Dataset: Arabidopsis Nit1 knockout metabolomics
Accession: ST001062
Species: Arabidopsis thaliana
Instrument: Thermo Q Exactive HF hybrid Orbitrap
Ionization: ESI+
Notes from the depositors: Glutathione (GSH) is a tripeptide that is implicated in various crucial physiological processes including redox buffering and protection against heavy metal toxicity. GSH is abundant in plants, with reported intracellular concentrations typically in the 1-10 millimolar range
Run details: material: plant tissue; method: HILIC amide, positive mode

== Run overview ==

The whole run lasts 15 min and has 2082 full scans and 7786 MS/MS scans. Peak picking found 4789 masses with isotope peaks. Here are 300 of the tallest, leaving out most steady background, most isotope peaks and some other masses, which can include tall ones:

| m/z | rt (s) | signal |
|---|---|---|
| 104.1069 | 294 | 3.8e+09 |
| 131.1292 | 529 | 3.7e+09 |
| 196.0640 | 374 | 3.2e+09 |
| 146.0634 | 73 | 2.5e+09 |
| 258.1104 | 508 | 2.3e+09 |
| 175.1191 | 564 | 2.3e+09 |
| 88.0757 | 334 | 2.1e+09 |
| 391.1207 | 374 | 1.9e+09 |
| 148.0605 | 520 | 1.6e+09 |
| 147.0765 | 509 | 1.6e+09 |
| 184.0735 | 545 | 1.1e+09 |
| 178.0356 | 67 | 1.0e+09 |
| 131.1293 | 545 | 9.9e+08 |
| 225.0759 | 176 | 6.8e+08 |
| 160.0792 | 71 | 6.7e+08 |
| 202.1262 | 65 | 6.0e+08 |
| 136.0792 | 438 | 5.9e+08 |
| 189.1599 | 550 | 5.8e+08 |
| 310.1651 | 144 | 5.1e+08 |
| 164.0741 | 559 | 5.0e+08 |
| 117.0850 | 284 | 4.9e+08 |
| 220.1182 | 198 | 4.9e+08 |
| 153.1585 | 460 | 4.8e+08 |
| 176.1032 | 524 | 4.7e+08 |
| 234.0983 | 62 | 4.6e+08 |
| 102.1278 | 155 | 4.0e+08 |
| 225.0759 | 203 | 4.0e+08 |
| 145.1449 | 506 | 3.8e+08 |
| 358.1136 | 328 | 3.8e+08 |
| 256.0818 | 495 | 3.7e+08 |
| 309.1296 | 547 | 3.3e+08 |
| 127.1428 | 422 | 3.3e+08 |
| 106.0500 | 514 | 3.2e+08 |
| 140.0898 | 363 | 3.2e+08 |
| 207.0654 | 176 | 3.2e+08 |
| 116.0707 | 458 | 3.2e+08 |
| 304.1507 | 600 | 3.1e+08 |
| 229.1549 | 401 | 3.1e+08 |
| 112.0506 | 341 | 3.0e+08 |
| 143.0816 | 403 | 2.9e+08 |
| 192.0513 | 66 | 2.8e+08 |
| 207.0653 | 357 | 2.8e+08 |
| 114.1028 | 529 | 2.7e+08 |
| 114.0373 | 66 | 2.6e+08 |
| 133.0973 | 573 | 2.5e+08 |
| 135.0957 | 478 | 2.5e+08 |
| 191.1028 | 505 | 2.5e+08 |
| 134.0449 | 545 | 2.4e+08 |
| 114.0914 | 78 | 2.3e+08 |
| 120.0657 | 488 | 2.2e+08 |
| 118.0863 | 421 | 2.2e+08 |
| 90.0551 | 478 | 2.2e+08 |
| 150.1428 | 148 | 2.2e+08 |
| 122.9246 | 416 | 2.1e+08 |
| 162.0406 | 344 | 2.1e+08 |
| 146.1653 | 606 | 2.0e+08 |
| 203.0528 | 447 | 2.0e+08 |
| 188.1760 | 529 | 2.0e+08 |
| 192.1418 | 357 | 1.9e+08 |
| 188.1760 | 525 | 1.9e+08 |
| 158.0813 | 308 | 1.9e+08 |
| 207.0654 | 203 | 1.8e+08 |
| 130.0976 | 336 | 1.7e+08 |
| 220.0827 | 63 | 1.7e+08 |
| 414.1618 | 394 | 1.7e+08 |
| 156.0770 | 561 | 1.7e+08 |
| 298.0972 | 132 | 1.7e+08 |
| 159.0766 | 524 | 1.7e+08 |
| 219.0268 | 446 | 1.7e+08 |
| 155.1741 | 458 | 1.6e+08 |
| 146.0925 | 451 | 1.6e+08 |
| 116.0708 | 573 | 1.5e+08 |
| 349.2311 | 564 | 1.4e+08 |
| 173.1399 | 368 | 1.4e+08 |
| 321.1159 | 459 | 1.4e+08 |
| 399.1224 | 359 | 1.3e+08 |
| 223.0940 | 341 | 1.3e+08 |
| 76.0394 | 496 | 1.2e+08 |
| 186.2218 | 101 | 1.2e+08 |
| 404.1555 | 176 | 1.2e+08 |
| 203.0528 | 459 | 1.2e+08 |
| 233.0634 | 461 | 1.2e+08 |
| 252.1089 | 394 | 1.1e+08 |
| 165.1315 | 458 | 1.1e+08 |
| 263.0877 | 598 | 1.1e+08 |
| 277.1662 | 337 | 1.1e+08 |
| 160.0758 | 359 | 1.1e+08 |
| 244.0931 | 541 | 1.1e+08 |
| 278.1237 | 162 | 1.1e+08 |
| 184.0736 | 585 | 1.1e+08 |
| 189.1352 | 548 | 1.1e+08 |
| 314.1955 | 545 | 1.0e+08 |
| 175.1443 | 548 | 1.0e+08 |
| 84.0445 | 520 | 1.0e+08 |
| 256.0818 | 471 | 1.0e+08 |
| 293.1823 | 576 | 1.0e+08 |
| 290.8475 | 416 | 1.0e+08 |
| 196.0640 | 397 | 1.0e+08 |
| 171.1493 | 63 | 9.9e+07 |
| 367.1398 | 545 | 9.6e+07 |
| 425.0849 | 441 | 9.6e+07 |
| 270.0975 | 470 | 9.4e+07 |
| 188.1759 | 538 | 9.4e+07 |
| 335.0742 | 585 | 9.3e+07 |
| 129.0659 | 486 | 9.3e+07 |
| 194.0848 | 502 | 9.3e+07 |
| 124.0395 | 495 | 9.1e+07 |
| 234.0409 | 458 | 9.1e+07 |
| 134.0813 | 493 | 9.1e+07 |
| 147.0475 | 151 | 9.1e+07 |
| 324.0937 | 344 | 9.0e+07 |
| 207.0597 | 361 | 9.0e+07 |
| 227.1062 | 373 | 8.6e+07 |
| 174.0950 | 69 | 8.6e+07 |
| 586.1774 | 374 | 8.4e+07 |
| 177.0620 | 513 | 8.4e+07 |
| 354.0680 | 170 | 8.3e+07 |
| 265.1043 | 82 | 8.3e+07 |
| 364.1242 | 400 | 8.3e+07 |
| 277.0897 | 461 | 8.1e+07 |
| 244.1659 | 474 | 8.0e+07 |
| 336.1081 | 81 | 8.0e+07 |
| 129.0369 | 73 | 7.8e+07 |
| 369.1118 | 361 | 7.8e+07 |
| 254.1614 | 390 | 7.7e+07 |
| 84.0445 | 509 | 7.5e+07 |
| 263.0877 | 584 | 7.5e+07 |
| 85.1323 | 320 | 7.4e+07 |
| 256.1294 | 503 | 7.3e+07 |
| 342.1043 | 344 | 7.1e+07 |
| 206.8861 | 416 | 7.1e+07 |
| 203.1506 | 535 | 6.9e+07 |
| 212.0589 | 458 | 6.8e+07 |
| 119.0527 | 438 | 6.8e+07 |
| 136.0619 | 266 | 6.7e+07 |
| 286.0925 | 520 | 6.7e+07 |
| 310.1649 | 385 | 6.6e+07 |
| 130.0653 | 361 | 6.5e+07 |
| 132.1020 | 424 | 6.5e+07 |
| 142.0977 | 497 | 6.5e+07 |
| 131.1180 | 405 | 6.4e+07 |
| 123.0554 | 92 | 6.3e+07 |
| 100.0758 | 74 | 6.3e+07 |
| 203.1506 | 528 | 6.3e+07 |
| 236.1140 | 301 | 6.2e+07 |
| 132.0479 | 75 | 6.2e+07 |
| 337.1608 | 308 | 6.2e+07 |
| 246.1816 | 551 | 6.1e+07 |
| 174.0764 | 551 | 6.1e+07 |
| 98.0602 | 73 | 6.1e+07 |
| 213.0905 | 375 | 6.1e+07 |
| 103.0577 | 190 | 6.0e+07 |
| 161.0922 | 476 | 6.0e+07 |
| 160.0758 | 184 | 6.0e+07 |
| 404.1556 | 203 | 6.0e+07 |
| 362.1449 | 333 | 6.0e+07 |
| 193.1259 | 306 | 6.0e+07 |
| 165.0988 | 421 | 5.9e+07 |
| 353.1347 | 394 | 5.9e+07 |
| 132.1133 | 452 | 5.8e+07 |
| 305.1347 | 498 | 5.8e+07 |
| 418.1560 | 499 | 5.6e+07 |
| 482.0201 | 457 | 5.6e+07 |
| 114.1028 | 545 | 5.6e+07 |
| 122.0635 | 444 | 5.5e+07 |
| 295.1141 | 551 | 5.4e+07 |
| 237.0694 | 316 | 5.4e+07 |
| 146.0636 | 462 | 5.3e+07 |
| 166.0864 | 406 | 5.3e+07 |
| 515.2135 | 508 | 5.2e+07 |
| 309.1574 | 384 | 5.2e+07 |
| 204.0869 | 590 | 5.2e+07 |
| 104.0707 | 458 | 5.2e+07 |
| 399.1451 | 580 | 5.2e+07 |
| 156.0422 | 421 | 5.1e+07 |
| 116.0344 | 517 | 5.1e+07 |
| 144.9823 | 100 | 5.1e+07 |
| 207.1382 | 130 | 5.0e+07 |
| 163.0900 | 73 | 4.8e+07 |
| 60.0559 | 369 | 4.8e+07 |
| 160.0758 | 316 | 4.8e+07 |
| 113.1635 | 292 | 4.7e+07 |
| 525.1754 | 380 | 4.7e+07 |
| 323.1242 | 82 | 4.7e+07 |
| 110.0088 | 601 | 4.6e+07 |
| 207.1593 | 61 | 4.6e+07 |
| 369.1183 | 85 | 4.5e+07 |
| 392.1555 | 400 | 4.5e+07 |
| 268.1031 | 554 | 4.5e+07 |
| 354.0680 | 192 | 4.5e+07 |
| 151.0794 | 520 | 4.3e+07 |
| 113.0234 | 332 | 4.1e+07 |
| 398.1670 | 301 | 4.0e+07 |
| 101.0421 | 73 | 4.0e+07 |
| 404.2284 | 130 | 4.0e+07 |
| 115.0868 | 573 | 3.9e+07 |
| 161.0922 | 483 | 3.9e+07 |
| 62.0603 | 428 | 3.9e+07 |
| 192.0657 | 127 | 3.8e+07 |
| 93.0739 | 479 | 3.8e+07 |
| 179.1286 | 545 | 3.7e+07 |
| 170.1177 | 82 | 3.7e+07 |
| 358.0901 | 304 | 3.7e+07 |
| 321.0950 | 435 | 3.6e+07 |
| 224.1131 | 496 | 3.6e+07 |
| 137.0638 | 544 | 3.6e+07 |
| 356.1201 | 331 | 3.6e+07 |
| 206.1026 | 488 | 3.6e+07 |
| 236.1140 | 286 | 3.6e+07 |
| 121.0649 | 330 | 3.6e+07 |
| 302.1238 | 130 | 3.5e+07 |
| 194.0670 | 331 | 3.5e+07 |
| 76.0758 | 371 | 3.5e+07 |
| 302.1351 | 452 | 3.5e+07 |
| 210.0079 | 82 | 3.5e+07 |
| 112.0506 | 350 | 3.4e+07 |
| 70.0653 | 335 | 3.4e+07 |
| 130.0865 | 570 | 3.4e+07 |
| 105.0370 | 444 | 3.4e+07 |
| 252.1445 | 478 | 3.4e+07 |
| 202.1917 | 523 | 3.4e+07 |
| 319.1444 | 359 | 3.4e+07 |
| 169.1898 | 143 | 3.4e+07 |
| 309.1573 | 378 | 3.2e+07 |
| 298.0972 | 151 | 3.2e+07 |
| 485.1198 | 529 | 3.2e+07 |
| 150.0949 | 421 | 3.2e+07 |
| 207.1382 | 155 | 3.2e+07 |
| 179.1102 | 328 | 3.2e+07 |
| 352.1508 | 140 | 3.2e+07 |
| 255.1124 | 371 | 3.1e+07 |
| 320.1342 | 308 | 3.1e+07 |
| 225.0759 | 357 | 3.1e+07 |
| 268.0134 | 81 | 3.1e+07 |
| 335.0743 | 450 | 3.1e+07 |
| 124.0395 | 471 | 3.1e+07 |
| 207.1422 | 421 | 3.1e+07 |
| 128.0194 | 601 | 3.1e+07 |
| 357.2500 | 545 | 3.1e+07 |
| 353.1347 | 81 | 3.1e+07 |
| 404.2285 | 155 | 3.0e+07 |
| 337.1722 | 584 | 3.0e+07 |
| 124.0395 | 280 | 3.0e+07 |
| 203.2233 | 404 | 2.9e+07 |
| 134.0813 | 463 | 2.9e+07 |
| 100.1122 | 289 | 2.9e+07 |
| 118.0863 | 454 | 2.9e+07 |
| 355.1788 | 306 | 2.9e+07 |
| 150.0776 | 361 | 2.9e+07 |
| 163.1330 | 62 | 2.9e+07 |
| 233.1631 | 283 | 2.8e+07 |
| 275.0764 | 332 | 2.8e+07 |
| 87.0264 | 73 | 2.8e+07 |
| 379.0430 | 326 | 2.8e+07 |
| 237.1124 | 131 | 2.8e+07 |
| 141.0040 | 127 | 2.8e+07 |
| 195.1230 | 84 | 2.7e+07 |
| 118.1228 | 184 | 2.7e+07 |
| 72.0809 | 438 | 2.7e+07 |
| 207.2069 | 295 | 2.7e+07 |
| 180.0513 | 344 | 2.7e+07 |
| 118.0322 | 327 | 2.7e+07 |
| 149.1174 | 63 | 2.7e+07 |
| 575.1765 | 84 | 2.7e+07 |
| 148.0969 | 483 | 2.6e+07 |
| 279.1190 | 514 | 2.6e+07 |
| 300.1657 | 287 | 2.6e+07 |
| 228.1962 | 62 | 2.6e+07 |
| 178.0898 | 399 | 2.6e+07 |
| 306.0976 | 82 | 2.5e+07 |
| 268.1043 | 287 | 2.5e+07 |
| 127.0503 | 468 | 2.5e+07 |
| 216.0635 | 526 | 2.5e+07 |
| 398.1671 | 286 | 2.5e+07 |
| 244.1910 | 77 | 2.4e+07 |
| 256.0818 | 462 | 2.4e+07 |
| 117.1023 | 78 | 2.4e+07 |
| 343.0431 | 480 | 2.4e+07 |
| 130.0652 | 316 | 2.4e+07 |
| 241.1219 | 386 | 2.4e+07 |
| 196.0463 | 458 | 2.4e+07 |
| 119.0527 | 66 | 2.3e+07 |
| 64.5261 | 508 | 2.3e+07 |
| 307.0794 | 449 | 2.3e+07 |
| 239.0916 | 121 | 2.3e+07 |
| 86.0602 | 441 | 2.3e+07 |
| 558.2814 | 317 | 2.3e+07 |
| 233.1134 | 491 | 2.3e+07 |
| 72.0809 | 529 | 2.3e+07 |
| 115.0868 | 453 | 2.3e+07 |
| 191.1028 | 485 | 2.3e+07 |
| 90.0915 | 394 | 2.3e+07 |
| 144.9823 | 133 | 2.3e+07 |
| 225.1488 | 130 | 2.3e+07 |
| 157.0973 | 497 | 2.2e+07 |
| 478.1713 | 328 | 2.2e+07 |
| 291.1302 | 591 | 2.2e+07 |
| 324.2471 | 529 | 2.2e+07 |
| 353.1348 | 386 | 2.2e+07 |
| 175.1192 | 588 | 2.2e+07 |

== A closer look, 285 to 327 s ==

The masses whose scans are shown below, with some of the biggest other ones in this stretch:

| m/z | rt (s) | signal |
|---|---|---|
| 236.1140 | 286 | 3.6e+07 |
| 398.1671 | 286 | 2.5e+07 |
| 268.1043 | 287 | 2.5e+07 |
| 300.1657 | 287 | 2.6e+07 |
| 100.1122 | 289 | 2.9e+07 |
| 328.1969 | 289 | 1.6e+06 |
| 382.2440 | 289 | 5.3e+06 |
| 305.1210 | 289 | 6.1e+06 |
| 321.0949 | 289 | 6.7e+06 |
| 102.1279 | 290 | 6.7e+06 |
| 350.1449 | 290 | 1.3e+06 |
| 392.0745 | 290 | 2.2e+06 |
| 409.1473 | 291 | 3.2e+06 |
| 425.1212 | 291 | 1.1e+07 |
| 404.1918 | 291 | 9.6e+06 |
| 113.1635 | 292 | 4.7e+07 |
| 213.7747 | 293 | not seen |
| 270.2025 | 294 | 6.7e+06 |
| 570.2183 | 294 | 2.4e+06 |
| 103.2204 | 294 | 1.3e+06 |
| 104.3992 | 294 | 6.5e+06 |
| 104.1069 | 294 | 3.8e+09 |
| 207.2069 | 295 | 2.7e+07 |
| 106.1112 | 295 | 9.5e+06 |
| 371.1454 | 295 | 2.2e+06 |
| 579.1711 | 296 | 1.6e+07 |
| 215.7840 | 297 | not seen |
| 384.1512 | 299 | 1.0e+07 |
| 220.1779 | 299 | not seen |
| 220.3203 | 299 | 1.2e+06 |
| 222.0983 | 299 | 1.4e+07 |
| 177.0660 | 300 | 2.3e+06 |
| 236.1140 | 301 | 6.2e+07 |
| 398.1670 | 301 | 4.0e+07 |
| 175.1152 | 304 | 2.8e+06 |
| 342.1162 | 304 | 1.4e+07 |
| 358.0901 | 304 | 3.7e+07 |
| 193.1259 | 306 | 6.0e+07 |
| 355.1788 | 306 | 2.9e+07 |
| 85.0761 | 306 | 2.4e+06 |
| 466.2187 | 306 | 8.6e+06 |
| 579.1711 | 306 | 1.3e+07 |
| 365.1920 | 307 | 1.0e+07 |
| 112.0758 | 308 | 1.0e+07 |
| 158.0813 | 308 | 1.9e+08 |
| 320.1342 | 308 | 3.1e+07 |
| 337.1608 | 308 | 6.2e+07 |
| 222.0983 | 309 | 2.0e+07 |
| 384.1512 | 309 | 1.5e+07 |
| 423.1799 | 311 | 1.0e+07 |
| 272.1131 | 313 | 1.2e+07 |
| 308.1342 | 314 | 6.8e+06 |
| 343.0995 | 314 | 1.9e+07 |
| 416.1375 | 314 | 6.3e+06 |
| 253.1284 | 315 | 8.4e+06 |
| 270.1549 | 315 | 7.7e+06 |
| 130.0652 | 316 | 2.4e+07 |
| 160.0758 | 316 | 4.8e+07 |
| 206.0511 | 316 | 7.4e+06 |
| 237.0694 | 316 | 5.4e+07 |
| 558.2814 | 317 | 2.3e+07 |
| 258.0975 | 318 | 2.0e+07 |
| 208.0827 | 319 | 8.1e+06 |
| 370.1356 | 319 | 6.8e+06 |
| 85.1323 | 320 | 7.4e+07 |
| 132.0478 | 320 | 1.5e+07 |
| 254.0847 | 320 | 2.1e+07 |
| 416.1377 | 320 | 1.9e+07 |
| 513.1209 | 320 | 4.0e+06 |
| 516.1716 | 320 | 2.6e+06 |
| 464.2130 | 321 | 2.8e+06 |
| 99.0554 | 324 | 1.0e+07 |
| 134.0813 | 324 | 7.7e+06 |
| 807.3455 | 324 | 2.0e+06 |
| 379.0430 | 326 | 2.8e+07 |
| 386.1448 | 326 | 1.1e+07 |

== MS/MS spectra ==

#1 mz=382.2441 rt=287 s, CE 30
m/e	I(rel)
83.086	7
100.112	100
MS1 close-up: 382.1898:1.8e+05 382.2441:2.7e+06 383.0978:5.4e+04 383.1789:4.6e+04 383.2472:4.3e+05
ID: Formula only (level 4): ion C17H36NO8+; adduct uncertain.
Assigned peaks:
- 83.086 C6H11+

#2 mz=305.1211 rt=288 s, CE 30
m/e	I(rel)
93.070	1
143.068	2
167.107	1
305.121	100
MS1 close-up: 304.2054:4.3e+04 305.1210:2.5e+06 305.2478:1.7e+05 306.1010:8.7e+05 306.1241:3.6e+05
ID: Ion formula probably C11H22NaO8+. This scan alone may not settle the call. Estimated probability 0.79.
Assigned peaks:
- 93.070 C7H9+
- 143.068 C5H12NaO3+
- 167.107 C10H15O2+
- 305.121 C11H22NaO8+ precursor

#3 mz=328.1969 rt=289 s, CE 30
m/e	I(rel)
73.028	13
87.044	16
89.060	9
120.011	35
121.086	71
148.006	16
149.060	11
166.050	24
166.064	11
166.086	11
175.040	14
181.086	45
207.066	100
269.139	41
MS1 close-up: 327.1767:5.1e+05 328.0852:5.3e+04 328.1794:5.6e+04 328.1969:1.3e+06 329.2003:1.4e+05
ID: Fragments with one fitting formula: 121.086 C5H13O3+, 89.060 C4H9O2+, 87.044 C4H7O2+, 73.028 C3H5O2+.

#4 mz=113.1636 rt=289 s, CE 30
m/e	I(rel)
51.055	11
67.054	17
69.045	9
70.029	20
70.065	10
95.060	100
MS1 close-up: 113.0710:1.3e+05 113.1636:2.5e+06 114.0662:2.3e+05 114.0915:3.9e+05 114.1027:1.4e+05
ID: Not annotated.

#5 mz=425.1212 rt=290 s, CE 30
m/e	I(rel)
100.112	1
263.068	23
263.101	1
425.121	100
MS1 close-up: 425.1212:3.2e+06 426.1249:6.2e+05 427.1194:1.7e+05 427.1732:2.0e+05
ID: Ion C18H26KO9+, likely [M+K]+ of C18H26O9; structure open. Another ion of the same compound would help confirm this. Estimated probability 0.93.
Assigned peaks:
- 263.068 C12H16KO4+
- 425.121 C18H26KO9+ precursor

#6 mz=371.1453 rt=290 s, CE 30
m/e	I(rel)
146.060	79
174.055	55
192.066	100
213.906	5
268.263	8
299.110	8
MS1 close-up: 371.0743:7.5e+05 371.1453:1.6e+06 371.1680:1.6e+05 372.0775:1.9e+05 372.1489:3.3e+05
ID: Ion C16H23N2O8+, likely [M+NH4]+ of C16H19NO8; structure open. Estimated probability 0.99.
Chance of each structure for C16H19NO8 [M+NH4]+:
- 35% 2-oxindole-3-acetyl-glucose, O=C(CC1C(=O)Nc2ccccc21)OC1OC(CO)C(O)C(O)C1O
- 3% O=C(O)Cc1cn(OC2OC(CO)C(O)C(O)C2O)c2ccccc12
- 3% O=C(O)CC1C(=O)N(C2OC(CO)C(O)C(O)C2O)c2ccccc21
- 59% something else
Assigned peaks:
- 146.060 C9H8NO+
- 174.055 C10H8NO2+
- 192.066 C10H10NO3+

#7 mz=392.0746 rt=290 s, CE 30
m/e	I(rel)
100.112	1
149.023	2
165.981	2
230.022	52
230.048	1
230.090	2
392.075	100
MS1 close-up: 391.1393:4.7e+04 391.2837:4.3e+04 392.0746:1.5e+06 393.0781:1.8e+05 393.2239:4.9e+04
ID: Ion C16H19KNO8+, likely [M+K]+ of C16H19NO8; structure open. Another ion of the same compound would help confirm this. Estimated probability 0.92.
Assigned peaks:
- 230.022 C10H9KNO3+
- 392.075 C16H19KNO8+ precursor

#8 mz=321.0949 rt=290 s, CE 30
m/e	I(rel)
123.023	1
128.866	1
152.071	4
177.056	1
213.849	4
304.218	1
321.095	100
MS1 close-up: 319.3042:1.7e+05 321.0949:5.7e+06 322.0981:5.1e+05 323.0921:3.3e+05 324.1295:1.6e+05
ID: Ion formula C11H22KO8+; adduct and structure open. Another ion of the same compound would help confirm this.

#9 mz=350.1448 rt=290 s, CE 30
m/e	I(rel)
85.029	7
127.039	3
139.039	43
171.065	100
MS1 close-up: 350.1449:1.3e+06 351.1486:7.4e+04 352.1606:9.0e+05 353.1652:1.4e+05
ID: Ion C14H24NO9+, likely [M+NH4]+ of C14H20O9; structure open. Estimated probability 0.99. Class: Organooxygen compounds.
Chance of each structure for C14H20O9 [M+NH4]+:
- 23% Koaburaside, COc1cc(OC2OC(CO)C(O)C(O)C2O)cc(OC)c1O
- 10% Leonuriside A, COc1cc(O)cc(OC)c1OC1OC(CO)C(O)C(O)C1O
- 5% COc1ccc(O)c(OC2OC(CO)C(O)C(O)C2O)c1OC
- 62% something else
Assigned peaks:
- 85.029 C4H5O2+
- 139.039 C7H7O3+
- 171.065 C8H11O4+

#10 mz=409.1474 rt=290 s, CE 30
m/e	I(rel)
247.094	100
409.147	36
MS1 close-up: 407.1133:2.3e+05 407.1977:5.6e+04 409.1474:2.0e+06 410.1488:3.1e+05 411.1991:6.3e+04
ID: Elutes with scan 5, and together they fit one molecule, C18H26O9, as [M+K]+ there and [M+Na]+ here. That would make the ion C18H26NaO9+.
Assigned peaks:
- 247.094 C12H16NaO4+
- 409.147 C18H26NaO9+ precursor

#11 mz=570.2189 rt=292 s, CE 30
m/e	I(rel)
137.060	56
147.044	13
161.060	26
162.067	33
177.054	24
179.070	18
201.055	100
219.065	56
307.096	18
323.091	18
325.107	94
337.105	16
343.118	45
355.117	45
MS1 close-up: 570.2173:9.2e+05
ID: Ion C26H36NO13+, likely [M+NH4]+ of C26H32O13; structure open. Estimated probability 0.99.
Chance of each structure for C26H32O13 [M+NH4]+:
- 8% COc1cc(C=CC(=O)O)ccc1OC(CO)C(O)c1ccc(OC2OC(CO)C(O)C(O)C2O)c(OC)c1
- 5% COc1cc(C(OC2OC(CO)C(O)C(O)C2O)C(CO)Oc2ccc(C=CC(=O)O)cc2OC)ccc1O (in silico)
- 87% something else
Assigned peaks:
- 137.060 C8H9O2+
- 147.044 C9H7O2+
- 161.060 C10H9O2+
- 162.067 C10H10O2+•
- 177.054 C10H9O3+
- 179.070 C10H11O3+
- 201.055 C12H9O3+
- 219.065 C12H11O4+
- 307.096 C19H15O4+
- 343.118 C19H19O6+

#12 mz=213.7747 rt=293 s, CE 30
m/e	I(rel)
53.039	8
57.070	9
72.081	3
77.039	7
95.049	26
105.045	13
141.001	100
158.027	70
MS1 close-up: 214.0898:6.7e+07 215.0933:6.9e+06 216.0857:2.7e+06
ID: Not annotated.

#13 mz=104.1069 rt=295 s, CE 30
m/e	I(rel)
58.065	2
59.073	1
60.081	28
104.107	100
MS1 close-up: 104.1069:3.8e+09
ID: Tentatively Choline, C[N+](C)(C)CCO or a related isomer (C5H14NO, [M]+). Estimated probability 0.62. Class: Organonitrogen compounds.
Chance of each structure for C5H14NO [M]+:
- 47% Choline, C[N+](C)(C)CCO
- 53% something else
Assigned peaks:
- 58.065 C3H8N+
- 60.081 C3H10N+
- 104.107 C5H14NO+ precursor

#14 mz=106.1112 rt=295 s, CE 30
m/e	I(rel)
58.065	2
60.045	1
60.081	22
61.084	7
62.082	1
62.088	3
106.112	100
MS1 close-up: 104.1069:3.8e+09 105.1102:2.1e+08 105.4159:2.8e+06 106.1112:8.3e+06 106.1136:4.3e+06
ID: Fragments with one fitting formula: 60.081 C3H10N+.

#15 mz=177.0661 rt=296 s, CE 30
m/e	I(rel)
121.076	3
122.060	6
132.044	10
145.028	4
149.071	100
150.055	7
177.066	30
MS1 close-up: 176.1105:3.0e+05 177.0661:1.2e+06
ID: Ion C9H9N2O2+, likely [M+H]+ of C9H8N2O2; structure open. Estimated probability 0.93. Class: Indoles and derivatives.
Chance of each structure for C9H8N2O2 [M+H]+:
- 48% N-(5-hydroxy-1H-indol-3-yl)formamide, O=CNc1c[nH]c2ccc(O)cc12
- 4% N-(4-hydroxy-1H-indol-3-yl)formamide, O=CNc1c[nH]c2cccc(O)c12
- 48% something else
Assigned peaks:
- 122.060 C7H8NO+
- 132.044 C8H6NO+
- 149.071 C8H9N2O+
- 150.055 C8H8NO2+
- 177.066 C9H9N2O2+ precursor

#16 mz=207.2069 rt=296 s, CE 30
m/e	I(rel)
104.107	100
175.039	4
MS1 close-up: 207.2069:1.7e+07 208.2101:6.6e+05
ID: Ion formula C10H27N2O2+; adduct and structure open. Estimated probability 0.98.
Assigned peaks:
- 104.107 C5H14NO+

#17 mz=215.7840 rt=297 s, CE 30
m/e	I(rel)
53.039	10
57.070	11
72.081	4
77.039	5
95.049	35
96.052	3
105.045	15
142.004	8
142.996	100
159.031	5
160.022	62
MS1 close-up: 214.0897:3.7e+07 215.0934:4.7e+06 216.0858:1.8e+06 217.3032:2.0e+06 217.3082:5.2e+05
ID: Unassigned.

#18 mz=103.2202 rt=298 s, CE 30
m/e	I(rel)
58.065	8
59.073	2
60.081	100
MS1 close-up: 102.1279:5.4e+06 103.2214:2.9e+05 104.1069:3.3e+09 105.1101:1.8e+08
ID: Not annotated. The spectrum may be mixed.

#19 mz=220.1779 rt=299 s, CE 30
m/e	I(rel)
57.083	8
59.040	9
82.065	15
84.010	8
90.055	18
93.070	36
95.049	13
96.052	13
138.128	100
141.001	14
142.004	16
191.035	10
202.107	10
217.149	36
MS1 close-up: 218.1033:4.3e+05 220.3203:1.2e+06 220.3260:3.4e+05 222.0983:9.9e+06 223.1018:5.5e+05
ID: Fragments with one fitting formula: 138.128 C9H16N+, 82.065 C5H8N+.

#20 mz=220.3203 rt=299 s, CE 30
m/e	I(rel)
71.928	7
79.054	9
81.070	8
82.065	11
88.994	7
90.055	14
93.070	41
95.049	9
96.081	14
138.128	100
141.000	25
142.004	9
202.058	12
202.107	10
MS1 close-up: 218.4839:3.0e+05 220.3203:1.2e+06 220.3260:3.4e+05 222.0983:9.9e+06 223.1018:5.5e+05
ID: Unassigned.

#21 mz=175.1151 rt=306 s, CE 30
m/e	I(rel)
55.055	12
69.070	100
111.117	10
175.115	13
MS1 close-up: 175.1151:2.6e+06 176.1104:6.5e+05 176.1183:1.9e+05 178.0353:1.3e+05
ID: Ion formula C9H19OS+; adduct and structure open. Estimated probability 1.00.
Chance of each structure for C9H18OS [M+H]+:
- 19% C=CCCCCCC[S+](C)[O-] (in silico)
- 3% 2-methylsulfinylethylcyclohexane, CS(=O)CCC1CCCCC1
- 78% something else
Assigned peaks:
- 55.055 C4H7+
- 69.070 C5H9+
- 111.117 C8H15+
- 175.115 C9H19OS+ precursor

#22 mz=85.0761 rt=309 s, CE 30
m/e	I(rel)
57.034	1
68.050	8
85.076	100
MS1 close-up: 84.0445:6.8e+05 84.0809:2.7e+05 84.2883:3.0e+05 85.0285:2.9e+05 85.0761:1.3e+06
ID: Ion C4H9N2+, likely [M+H]+ of C4H8N2; structure open. Estimated probability 0.76.
Assigned peaks:
- 68.050 C4H6N+
- 85.076 C4H9N2+ precursor

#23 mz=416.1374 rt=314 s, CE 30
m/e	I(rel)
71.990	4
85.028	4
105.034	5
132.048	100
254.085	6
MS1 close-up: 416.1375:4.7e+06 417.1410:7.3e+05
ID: Ion C18H26NO8S+, likely [M+H]+ of C18H25NO8S; structure open. Estimated probability 0.89.
Assigned peaks:
- 85.028 C4H5O2+
- 105.034 C7H5O+
- 132.048 C5H10NOS+
- 254.085 C12H16NO3S+

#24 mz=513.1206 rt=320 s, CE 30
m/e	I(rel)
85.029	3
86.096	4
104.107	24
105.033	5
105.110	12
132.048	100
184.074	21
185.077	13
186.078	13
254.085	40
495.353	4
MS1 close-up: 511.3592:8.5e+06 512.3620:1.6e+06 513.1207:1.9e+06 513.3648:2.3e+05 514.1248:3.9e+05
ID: Ion C18H29N2O11S2+, likely [M+NH4]+ of C18H25NO11S2; structure open. Estimated probability 0.93.
Chance of each structure for C18H25NO11S2 [M+NH4]+:
- 9% O=C(OCCCCC(=NOS(=O)(=O)O)SC1OC(CO)C(O)C(O)C1O)c1ccccc1
- 4% 2-Benzoyloxy-1-ethylethyl glucosinolate, CCC(COC(=O)c1ccccc1)C(=NOS(=O)(=O)O)SC1OC(CO)C(O)C(O)C1O
- 87% something else
Assigned peaks:
- 86.096 C5H12N+
- 104.107 C5H14NO+
- 105.033 C7H5O+
- 132.048 C5H10NOS+
- 185.077 C4H13N2O6+
- 254.085 C12H16NO3S+

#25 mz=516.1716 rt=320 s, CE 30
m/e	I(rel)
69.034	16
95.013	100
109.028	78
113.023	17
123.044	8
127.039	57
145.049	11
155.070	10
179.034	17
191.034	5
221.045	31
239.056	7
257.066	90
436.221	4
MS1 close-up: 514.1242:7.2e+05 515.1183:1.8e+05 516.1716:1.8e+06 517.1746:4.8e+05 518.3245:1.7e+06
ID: Ion C22H30NO13+, likely [M+NH4]+ of C22H26O13; structure open. Estimated probability 0.99.
Assigned peaks:
- 69.034 C4H5O+
- 95.013 C5H3O2+
- 109.028 C6H5O2+
- 113.023 C5H5O3+
- 123.044 C7H7O2+
- 127.039 C6H7O3+
- 145.049 C6H9O4+
- 155.070 C8H11O3+
- 179.034 C9H7O4+
- 191.034 C10H7O4+
- 221.045 C11H9O5+
- 239.056 C11H11O6+
- 257.066 C11H13O7+

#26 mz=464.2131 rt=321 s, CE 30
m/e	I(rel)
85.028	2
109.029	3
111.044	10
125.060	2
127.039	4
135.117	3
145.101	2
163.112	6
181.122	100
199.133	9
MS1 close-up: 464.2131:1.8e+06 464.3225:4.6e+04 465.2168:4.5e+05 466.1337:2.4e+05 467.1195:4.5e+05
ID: Ion C20H34NO11+, likely [M+NH4]+ of C20H30O11; structure open. Estimated probability 0.99.
Assigned peaks:
- 111.044 C6H7O2+
- 163.112 C11H15O+
- 181.122 C11H17O2+
- 199.133 C11H19O3+

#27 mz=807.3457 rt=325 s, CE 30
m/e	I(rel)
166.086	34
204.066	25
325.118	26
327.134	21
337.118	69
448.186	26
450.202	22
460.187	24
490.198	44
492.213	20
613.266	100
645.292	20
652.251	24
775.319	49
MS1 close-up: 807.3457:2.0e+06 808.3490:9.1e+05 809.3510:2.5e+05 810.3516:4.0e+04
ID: Ion C41H51N4O13+, likely [M+H]+ of C41H50N4O13; structure open. Estimated probability 0.99.
Chance of each structure for C41H50N4O13 [M+H]+:
- 48% C=CC1=C(C)C(Cc2[nH]c(C3c4[nH]c(Cc5[nH]c(C=O)c(C)c5CCOC5OC(CO)C(O)C(O)C5O)c(C)c4C(=O)C3C(=O)OC)c(CCC(=O)O)c2C)NC1=O
- 52% something else
Assigned peaks:
- 166.086 C9H12NO2+
- 204.066 C11H10NO3+
- 325.118 C18H17N2O4+
- 327.134 C18H19N2O4+
- 337.118 C19H17N2O4+
- 448.186 C25H26N3O5+
- 450.202 C25H28N3O5+
- 460.187 C26H26N3O5+
- 490.198 C27H28N3O6+
- 492.213 C27H30N3O6+
- 645.292 C35H41N4O8+
- 652.251 C33H38N3O11+
- 775.319 C40H47N4O12+

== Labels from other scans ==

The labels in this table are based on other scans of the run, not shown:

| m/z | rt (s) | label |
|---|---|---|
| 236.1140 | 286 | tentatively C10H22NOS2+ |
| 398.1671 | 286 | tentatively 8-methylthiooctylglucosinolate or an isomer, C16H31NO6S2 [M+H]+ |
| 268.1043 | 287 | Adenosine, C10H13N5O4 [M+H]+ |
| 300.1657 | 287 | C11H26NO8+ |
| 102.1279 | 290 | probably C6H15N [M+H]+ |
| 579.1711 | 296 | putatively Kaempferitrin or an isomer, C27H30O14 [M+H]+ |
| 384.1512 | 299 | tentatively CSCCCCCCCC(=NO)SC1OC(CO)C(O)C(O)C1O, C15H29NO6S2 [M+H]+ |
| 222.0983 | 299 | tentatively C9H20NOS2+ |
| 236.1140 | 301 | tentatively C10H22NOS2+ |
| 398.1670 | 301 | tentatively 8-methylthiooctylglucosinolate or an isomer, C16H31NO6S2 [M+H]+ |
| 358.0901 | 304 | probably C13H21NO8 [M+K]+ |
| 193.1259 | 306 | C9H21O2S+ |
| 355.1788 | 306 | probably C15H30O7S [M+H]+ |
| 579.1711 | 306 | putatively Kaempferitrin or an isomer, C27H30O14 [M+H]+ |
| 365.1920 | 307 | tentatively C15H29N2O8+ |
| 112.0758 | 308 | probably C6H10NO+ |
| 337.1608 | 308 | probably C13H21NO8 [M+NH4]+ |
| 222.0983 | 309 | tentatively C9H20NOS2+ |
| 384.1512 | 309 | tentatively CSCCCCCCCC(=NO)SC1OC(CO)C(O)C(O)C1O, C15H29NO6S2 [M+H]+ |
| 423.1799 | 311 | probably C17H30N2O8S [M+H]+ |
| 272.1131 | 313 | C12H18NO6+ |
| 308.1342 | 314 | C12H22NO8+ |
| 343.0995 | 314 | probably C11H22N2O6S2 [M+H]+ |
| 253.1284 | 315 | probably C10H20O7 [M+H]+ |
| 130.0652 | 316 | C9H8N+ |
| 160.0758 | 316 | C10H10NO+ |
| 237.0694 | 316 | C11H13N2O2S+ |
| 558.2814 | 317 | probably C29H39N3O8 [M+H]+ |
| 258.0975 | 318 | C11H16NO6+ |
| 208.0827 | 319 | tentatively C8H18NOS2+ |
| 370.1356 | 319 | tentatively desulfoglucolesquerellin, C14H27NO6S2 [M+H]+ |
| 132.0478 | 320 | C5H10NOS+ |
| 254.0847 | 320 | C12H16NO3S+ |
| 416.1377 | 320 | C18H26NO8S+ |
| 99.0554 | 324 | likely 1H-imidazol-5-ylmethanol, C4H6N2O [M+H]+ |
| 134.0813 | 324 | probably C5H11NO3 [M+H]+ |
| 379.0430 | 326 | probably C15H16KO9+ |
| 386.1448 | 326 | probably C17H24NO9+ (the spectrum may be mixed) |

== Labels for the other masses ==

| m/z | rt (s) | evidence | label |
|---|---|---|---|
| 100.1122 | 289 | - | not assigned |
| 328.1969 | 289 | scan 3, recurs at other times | not assigned (perhaps background, or a peak's tail) |
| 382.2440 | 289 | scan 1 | C17H36NO8+ |
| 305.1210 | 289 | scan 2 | tentatively C11H22NaO8+ |
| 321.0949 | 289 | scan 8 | probably C11H22KO8+ |
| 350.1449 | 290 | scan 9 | probably C14H20O9 [M+NH4]+ |
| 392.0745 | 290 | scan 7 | probably C16H19NO8 [M+K]+ |
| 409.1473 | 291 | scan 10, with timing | probably [M+Na]+ of the molecule that gives 425.1212 (C18H26O9) |
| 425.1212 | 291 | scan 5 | probably C18H26O9 [M+K]+ |
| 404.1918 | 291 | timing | probably [M+NH4]+ of the molecule that gives 425.1212 (C18H26O9) |
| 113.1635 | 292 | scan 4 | not assigned |
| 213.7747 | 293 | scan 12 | not assigned |
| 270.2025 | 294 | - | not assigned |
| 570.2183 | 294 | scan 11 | probably C26H32O13 [M+NH4]+ |
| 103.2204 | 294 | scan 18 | not assigned |
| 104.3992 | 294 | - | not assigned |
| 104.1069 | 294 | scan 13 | tentatively Choline or an isomer, C5H14NO [M]+ |
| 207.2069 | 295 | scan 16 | C10H27N2O2+ |
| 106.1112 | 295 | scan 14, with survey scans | probably an isotope peak of 104.1069 |
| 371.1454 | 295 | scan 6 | probably C16H19NO8 [M+NH4]+ |
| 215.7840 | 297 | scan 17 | not assigned |
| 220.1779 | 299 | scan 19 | not assigned |
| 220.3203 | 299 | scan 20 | not assigned |
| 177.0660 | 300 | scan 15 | probably C9H8N2O2 [M+H]+ |
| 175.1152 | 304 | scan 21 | C9H19OS+ |
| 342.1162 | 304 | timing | probably [M+Na]+ of the molecule that gives 358.0901 (C13H21NO8) |
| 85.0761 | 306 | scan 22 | probably C4H8N2 [M+H]+ |
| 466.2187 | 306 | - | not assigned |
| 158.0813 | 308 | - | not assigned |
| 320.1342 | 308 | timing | probably [M+H]+ of the molecule that gives 337.1608 (C13H21NO8) |
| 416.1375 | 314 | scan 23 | probably C18H25NO8S [M+H]+ |
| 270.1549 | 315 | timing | probably [M+NH4]+ of the molecule that gives 253.1284 (C10H20O7) |
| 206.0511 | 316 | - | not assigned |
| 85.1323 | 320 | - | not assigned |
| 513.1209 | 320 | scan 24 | probably C18H25NO11S2 [M+NH4]+ |
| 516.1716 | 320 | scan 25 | probably C22H26O13 [M+NH4]+ |
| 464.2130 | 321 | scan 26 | probably C20H30O11 [M+NH4]+ |
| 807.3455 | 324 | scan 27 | probably C41H50N4O13 [M+H]+ |

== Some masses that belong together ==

- At 291 s, 3 masses probably come from one molecule, C18H26O9: 425.1212 [M+K]+, 409.1473 [M+Na]+ and 404.1918 [M+NH4]+.
- At 304 s, 2 masses probably come from one molecule, C13H21NO8: 358.0901 [M+K]+ and 342.1162 [M+Na]+.
- At 308 s, 2 masses probably come from one molecule, C13H21NO8: 337.1608 [M+NH4]+ and 320.1342 [M+H]+.
- At 315 s, 2 masses probably come from one molecule, C10H20O7: 253.1284 [M+H]+ and 270.1549 [M+NH4]+.